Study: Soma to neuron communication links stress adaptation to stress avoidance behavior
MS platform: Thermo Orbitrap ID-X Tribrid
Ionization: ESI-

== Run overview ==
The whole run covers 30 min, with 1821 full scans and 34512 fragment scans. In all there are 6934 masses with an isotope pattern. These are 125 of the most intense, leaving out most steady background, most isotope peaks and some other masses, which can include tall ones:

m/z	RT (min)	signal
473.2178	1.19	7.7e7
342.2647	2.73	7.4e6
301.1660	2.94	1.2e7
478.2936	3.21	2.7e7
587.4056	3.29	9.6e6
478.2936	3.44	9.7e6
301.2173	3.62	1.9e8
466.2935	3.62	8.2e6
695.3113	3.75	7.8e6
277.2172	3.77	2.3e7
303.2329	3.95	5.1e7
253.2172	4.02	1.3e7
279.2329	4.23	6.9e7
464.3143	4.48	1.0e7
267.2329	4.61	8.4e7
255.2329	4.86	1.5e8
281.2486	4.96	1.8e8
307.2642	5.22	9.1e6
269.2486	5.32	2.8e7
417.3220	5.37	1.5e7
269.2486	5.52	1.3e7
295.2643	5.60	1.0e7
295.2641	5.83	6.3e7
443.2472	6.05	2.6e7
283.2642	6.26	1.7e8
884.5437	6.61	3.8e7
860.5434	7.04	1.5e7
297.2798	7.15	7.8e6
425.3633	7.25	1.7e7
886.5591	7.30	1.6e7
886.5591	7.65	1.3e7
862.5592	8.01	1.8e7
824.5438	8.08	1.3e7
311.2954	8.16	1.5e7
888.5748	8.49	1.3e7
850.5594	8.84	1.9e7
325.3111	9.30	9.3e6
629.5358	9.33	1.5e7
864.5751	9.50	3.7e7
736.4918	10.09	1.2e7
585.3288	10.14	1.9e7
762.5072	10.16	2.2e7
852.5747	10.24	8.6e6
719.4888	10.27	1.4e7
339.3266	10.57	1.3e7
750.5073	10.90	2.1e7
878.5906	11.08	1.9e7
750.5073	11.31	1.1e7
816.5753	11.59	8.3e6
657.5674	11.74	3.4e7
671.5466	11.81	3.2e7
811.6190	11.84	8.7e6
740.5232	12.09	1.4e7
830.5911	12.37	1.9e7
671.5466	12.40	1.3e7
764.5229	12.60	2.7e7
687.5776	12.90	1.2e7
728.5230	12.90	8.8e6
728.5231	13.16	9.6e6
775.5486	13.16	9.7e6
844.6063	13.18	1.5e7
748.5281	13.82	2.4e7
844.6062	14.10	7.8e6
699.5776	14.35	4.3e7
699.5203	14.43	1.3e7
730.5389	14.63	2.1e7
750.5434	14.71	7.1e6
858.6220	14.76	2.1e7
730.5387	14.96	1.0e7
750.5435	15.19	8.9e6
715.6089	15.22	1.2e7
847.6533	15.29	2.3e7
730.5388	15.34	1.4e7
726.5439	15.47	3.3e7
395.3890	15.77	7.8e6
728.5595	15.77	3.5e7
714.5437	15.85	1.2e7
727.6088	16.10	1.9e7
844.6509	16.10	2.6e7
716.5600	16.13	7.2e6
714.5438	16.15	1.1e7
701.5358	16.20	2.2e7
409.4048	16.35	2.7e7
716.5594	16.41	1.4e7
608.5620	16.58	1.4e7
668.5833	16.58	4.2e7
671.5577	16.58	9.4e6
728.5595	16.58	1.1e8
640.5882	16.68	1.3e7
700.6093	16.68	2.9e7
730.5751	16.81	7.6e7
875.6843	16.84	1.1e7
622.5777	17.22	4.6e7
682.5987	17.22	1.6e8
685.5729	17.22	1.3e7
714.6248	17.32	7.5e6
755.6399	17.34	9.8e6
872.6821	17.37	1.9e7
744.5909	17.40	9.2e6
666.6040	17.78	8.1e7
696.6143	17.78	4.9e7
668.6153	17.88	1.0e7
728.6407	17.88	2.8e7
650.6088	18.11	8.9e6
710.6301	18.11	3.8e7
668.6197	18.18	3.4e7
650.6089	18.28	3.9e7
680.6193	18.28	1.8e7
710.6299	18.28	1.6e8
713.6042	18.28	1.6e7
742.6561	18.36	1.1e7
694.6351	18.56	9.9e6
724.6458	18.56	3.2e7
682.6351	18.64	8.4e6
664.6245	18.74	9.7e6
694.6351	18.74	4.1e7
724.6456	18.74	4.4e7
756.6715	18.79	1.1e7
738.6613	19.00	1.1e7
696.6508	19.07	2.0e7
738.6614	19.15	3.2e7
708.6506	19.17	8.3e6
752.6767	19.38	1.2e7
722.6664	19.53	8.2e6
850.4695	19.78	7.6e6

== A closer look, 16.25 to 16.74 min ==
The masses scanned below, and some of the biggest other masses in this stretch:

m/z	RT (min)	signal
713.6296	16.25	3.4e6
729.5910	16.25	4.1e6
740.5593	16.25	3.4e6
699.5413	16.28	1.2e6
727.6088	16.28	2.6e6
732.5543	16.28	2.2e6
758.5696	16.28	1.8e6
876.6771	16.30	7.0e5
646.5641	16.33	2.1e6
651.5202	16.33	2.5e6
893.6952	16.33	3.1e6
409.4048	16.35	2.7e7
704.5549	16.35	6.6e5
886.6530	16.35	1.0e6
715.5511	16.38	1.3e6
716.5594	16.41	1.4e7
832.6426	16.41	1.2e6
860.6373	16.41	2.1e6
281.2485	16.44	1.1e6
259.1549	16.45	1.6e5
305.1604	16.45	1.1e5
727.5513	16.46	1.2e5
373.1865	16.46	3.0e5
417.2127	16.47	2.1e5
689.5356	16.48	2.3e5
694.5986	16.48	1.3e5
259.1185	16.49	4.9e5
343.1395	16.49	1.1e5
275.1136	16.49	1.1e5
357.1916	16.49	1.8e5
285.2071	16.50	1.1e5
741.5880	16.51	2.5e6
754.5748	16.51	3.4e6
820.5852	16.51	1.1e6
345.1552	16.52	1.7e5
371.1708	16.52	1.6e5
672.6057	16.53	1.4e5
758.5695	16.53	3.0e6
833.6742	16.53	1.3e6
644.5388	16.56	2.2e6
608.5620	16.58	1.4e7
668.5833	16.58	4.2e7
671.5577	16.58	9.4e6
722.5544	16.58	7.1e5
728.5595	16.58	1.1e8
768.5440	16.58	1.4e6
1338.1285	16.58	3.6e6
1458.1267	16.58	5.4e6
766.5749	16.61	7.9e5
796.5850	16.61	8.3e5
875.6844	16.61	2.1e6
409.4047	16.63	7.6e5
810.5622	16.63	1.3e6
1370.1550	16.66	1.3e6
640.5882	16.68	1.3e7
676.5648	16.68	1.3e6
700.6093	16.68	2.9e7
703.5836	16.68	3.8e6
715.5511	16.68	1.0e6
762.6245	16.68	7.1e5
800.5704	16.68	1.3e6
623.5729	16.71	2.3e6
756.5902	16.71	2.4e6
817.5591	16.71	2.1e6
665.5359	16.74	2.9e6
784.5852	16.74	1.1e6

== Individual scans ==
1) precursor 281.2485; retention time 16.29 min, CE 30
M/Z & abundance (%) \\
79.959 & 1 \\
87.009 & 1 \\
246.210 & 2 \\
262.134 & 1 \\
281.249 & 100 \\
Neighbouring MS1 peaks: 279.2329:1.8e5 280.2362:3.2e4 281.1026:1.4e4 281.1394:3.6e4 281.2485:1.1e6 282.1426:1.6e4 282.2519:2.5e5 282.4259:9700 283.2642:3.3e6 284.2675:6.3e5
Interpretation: Best ion formula, uncertain: C18H33O2-. This scan alone may not settle the call.

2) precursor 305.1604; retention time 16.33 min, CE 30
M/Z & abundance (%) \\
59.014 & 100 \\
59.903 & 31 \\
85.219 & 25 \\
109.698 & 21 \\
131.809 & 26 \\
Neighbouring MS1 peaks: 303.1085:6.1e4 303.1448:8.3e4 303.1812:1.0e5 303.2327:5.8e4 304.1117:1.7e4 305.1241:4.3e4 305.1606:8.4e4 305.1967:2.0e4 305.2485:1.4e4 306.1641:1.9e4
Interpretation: Best ion formula, uncertain: C14H25O7-. This scan alone may not settle the call.

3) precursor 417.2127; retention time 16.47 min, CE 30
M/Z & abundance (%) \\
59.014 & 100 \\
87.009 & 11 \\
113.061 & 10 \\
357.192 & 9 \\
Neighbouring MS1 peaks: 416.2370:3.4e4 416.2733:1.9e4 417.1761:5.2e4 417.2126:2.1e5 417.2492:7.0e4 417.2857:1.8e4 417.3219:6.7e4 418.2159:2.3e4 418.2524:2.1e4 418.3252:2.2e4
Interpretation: Composition C20H33O9-; not identified further. Estimated probability 0.97.
Annotated peaks:
- 357.192: C18H29O7-
- 113.061: C6H9O2-
- 87.009: C3H3O3-
- 59.014: C2H3O2-

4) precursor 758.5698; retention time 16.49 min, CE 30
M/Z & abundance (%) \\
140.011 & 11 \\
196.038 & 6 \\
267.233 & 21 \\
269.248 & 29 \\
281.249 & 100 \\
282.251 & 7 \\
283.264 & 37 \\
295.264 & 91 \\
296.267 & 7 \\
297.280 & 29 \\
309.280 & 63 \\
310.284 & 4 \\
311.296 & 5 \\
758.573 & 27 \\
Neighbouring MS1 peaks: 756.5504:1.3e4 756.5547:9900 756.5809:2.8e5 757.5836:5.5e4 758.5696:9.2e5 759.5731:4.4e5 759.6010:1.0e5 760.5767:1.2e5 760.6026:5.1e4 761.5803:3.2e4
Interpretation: [M-H]- of PE 37:1, C42H82NO8P (rule-based lipid annotation).
Annotated peaks:
- 758.573: C42H81NO8P- (precursor)
- 311.296: C20H39O2-
- 309.280: C20H37O2-
- 297.280: C19H37O2-
- 295.264: C19H35O2-
- 283.264: C18H35O2-
- 281.249: C18H33O2-
- 269.248: C17H33O2-
- 267.233: C17H31O2-
- 196.038: C5H11NO5P-
- 140.011: C2H7NO4P-

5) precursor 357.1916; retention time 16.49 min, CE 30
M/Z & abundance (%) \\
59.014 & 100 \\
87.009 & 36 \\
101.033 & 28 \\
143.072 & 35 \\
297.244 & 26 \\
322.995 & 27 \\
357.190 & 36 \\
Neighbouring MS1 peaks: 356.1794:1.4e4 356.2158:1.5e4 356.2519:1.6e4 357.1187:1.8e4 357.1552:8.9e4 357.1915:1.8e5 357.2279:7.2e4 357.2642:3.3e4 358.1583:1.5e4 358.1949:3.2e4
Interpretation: Composition C18H29O7-; not identified further. Estimated probability 0.98.
Annotated peaks:
- 357.190: C18H29O7- (precursor)
- 143.072: C7H11O3-
- 87.009: C3H3O3-
- 59.014: C2H3O2-

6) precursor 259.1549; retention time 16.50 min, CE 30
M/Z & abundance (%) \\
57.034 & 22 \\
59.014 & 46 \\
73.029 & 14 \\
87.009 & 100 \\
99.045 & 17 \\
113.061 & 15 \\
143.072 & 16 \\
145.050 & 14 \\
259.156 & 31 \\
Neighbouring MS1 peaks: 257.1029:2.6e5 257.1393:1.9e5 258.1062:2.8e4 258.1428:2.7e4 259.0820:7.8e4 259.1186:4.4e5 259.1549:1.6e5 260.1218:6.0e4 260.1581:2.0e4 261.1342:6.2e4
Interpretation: Composition C13H23O5-; not identified further. Estimated probability 1.00.
Annotated peaks:
- 259.156: C13H23O5- (precursor)
- 145.050: C6H9O4-
- 113.061: C6H9O2-
- 99.045: C5H7O2-
- 87.009: C3H3O3-
- 73.029: C3H5O2-
- 59.014: C2H3O2-
- 57.034: C3H5O-

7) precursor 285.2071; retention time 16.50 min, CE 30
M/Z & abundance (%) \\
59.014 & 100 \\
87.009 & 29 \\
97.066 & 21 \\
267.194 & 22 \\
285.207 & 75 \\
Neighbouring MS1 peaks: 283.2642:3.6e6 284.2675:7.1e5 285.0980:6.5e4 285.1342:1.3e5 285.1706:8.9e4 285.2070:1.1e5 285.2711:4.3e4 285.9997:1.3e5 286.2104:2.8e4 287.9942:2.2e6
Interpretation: Composition C16H29O4-; not identified further. Estimated probability 1.00.
Annotated peaks:
- 285.207: C16H29O4- (precursor)
- 97.066: C6H9O-
- 87.009: C3H3O3-
- 59.014: C2H3O2-

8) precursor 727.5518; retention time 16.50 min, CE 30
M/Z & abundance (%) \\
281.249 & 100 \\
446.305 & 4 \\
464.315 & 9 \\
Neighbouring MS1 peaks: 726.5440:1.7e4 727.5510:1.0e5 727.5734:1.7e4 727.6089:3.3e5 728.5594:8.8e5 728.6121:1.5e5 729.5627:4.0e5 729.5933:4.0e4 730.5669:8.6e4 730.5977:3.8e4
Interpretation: No confident formula. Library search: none. The spectrum may be mixed.

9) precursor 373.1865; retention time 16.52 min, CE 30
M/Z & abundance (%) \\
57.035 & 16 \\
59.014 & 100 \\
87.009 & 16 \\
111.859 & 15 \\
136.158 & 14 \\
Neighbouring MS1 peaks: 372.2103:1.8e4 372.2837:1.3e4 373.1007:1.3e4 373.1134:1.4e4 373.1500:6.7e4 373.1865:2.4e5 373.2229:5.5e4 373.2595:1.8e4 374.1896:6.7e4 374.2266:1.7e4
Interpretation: Composition C18H29O8-; not identified further. Estimated probability 0.90.
Annotated peaks:
- 87.009: C3H3O3-
- 59.014: C2H3O2-
- 57.035: C3H5O-

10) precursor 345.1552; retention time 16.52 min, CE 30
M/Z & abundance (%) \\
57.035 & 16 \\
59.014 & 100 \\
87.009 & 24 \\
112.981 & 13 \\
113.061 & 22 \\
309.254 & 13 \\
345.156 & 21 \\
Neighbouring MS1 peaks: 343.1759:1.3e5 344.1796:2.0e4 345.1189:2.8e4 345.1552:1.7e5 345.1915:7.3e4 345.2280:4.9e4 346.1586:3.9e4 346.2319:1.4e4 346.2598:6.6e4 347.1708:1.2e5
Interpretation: Composition C16H25O8-; not identified further. Estimated probability 0.97.
Annotated peaks:
- 345.156: C16H25O8- (precursor)
- 113.061: C6H9O2-
- 87.009: C3H3O3-
- 59.014: C2H3O2-
- 57.035: C3H5O-

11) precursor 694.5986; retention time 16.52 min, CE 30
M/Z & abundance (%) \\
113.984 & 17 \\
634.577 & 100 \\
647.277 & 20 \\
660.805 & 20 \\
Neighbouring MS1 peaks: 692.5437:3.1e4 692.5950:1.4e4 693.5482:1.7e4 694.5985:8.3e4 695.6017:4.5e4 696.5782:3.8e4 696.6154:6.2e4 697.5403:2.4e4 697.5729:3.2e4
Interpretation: Composition C42H80NO6-; not identified further. Estimated probability 0.90.
Annotated peaks:
- 634.577: C40H76NO4-

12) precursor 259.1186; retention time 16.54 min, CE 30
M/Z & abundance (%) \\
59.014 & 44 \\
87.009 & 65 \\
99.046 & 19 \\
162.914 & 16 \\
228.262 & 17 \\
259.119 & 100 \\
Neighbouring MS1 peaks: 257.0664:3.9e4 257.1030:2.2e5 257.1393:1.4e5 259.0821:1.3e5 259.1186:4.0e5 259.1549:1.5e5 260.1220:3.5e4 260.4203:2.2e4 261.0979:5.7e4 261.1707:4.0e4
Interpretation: Best ion formula, uncertain: C12H19O6-. Estimated probability 0.90.
Annotated peaks:
- 259.119: C12H19O6- (precursor)
- 99.046: C5H7O2-
- 87.009: C3H3O3-
- 59.014: C2H3O2-
Candidates for C12H20O6 [M-H]-, with the chance of each:
- 8-[(2S,4S)-2,4-dihydroxy-3-oxooxolan-2-yl]octanoic acid, O=C(O)CCCCCCCC1(O)OCC(O)C1=O (0.18)
- CC1(C)C(=O)C1(O)C1(O)C(C)(C)C1(O)C(O)CO (0.03)
- not listed (0.79)

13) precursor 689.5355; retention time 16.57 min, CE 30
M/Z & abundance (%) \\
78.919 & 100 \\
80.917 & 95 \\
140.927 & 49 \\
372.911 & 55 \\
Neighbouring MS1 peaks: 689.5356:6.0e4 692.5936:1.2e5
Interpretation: Likely inorganic or metal-containing ion. Estimated probability 0.65.

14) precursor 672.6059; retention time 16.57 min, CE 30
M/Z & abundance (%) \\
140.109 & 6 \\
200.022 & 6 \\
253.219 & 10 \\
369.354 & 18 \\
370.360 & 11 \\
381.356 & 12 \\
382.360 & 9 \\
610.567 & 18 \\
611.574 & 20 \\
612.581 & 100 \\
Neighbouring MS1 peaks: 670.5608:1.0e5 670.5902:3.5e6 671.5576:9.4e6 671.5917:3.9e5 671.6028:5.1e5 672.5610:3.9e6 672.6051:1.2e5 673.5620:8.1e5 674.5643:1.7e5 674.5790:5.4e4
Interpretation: Likely inorganic or metal-containing ion. Estimated probability 0.80. The spectrum may be mixed.

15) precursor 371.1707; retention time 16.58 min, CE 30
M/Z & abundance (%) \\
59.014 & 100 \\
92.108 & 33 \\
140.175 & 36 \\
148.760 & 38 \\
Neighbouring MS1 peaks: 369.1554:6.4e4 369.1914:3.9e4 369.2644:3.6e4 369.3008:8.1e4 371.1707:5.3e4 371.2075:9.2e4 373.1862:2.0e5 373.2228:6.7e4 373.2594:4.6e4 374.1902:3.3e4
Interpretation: Best ion formula, uncertain: C18H27O8-. Some main peaks are unassigned, so the spectrum may be mixed. The spectrum may be mixed.

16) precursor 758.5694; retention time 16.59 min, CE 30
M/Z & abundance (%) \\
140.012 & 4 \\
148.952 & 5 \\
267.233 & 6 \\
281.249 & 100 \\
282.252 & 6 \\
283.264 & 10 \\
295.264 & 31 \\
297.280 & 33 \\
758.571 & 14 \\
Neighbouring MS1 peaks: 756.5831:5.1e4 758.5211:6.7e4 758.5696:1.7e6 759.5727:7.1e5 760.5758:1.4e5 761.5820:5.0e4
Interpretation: [M-H]- of PE 18:1_19:0, C42H82NO8P (rule-based lipid annotation).
Annotated peaks:
- 758.571: C42H81NO8P- (precursor)
- 297.280: C19H37O2-
- 295.264: C19H35O2-
- 283.264: C18H35O2-
- 281.249: C18H33O2-
- 267.233: C17H31O2-
- 140.012: C2H7NO4P-

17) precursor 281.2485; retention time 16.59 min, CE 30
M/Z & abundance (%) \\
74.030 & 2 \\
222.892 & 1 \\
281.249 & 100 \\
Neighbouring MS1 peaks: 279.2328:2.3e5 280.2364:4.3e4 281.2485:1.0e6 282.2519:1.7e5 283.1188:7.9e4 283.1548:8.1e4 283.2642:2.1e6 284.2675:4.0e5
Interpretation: Best ion formula, uncertain: C18H33O2-. This scan alone may not settle the call.

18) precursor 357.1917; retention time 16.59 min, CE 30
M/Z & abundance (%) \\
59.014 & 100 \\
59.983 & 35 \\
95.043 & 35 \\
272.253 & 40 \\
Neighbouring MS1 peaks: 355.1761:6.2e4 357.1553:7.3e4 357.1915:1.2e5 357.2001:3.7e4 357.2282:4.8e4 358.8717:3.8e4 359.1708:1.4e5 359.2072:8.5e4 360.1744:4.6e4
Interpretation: Best ion formula, uncertain: C18H29O7-. Some main peaks are unassigned, so the spectrum may be mixed. The spectrum may be mixed.

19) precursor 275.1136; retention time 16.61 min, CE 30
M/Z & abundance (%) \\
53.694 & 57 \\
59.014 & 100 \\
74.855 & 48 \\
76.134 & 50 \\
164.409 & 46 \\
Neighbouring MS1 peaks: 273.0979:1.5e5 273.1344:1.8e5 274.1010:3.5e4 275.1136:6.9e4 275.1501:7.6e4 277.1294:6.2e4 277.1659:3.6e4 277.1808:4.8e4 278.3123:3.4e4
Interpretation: Composition C12H19O7-; not identified further. This scan alone may not settle the call. Some main peaks are unassigned, so the spectrum may be mixed. The spectrum may be mixed.

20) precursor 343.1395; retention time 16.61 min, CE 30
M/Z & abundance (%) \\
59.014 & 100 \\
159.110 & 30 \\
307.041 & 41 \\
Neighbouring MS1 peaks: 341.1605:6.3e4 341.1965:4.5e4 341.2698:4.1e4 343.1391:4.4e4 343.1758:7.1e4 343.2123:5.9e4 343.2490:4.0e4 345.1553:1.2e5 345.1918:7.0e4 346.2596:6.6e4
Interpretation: Best ion formula, uncertain: C16H23O8-. Estimated probability 0.85. The spectrum may be mixed.
Annotated peaks:
- 59.014: C2H3O2-

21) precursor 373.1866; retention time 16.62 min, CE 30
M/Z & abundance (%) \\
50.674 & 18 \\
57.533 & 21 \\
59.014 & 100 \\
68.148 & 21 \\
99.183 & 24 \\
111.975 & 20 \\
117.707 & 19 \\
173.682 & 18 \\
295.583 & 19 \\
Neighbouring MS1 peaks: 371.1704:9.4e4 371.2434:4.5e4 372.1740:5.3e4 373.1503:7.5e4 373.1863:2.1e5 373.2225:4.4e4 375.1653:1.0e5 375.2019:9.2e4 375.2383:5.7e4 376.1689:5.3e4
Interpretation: Composition C18H29O8-; not identified further. This scan alone may not settle the call. Some main peaks are unassigned, so the spectrum may be mixed.

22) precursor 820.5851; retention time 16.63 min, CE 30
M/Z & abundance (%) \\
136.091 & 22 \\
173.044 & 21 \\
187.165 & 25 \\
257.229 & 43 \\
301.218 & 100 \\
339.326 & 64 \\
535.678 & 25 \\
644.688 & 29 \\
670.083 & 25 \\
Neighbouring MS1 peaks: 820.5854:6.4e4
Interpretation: A weak lead: PE 42:5, C47H84NO8P, [M-H]-. Estimated probability 0.69.
Annotated peaks:
- 339.326: C22H43O2-
- 301.218: C20H29O2-

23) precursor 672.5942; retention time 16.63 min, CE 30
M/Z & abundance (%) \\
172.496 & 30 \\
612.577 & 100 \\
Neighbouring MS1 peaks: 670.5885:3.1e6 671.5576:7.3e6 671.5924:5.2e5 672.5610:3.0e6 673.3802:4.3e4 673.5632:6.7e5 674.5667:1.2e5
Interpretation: Best ion formula, uncertain: C40H80NO6-. The selected precursor is its M+2 isotope peak.

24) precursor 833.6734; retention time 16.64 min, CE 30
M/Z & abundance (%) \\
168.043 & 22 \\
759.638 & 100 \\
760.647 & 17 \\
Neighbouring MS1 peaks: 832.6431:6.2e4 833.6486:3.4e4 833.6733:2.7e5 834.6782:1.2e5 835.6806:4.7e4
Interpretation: Probably SM 39:0;O2, C44H91N2O6P, as [M+CH3COO]-. Estimated probability 0.71.
Annotated peaks:
- 759.638: C43H88N2O6P-
- 168.043: C4H11NO4P-

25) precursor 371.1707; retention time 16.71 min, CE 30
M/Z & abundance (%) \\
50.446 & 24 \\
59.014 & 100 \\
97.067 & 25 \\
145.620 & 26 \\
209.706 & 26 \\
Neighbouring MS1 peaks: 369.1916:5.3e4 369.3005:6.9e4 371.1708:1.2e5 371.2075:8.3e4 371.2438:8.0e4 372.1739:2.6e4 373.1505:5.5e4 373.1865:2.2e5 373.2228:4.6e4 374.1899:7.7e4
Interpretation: Composition C18H27O8-; not identified further. This scan alone may not settle the call. Estimated probability 0.96. The spectrum may be mixed.
Annotated peaks:
- 97.067: C6H9O-
- 59.014: C2H3O2-

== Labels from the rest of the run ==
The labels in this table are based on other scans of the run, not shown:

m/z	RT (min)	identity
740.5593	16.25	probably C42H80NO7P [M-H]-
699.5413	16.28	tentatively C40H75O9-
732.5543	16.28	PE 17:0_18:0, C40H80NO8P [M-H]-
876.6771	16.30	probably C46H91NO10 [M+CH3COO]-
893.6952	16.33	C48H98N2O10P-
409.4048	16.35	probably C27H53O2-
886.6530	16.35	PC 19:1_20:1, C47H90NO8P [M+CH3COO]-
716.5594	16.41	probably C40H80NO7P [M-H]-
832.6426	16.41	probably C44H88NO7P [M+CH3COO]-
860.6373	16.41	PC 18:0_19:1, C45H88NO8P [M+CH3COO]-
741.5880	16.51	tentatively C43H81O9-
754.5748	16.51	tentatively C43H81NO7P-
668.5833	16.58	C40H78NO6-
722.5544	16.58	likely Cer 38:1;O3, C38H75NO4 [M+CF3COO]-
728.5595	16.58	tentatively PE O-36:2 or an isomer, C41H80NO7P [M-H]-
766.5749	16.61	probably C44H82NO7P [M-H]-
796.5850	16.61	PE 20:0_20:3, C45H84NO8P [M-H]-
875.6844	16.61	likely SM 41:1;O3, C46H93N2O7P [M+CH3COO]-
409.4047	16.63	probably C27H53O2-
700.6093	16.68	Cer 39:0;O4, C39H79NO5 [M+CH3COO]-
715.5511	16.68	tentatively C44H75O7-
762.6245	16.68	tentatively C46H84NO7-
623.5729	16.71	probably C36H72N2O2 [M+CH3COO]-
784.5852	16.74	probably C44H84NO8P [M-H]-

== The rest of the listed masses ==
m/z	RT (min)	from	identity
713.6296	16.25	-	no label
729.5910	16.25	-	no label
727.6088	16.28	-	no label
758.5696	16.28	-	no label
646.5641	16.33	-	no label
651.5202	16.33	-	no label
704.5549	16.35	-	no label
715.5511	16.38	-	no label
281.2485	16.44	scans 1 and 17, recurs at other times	tentatively C18H33O2- (perhaps background, or a peak's tail)
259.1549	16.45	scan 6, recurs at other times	C13H23O5- (perhaps background, or a peak's tail)
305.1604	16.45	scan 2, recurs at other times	tentatively C14H25O7- (perhaps background, or a peak's tail)
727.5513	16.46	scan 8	no label
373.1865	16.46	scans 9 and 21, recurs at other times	C18H29O8- (perhaps background, or a peak's tail)
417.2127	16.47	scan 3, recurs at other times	C20H33O9- (perhaps background, or a peak's tail)
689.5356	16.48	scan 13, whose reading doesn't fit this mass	no label
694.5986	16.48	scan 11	C42H80NO6-
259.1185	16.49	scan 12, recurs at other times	tentatively C12H19O6- (perhaps background, or a peak's tail)
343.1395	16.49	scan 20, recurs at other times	tentatively C16H23O8- (the spectrum may be mixed) (perhaps background, or a peak's tail)
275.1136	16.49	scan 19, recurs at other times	probably C12H19O7- (the spectrum may be mixed) (perhaps background, or a peak's tail)
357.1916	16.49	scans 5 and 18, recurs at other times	C18H29O7- (perhaps background, or a peak's tail)
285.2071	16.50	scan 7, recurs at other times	C16H29O4- (perhaps background, or a peak's tail)
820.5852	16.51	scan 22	tentatively PE 42:5, C47H84NO8P [M-H]-
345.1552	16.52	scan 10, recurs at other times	C16H25O8- (perhaps background, or a peak's tail)
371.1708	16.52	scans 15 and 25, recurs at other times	tentatively C18H27O8- (the spectrum may be mixed) (perhaps background, or a peak's tail)
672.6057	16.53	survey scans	probably an isotope peak of 668.5833
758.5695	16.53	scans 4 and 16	PE 37:1, C42H82NO8P [M-H]-
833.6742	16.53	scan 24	likely SM 39:0;O2, C44H91N2O6P [M+CH3COO]-
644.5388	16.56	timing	probably [M+Cl]- of the molecule that gives 722.5544 (likely Cer 38:1;O3)
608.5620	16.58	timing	probably [M-H]- of the molecule that gives 722.5544 (likely Cer 38:1;O3)
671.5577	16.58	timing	probably [M+NO3]- of the molecule that gives 722.5544 (likely Cer 38:1;O3)
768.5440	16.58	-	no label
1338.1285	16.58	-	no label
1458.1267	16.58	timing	probably [2M-H]- of the molecule that gives 728.5595 (tentatively PE O-36:2 or an isomer)
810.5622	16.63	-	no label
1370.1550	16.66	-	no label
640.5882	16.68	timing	probably [M-H]- of the molecule that gives 700.6093 (Cer 39:0;O4)
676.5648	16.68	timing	probably [M+Cl]- of the molecule that gives 700.6093 (Cer 39:0;O4)
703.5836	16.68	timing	probably [M+NO3]- of the molecule that gives 700.6093 (Cer 39:0;O4)
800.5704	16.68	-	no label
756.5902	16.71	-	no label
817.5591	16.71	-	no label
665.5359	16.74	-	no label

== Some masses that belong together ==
- At 16.58 min, 4 masses probably come from one molecule, likely Cer 38:1;O3 (C38H75NO4): 722.5544 [M+CF3COO]-, 608.5620 [M-H]-, 644.5388 [M+Cl]- and 671.5577 [M+NO3]-.
- At 16.58 min, 2 masses probably come from one molecule, tentatively PE O-36:2 or an isomer (C41H80NO7P): 728.5595 [M-H]- and 1458.1267 [2M-H]-.
- At 16.68 min, 4 masses probably come from one molecule, Cer 39:0;O4 (C39H79NO5): 700.6093 [M+CH3COO]-, 640.5882 [M-H]-, 676.5648 [M+Cl]- and 703.5836 [M+NO3]-.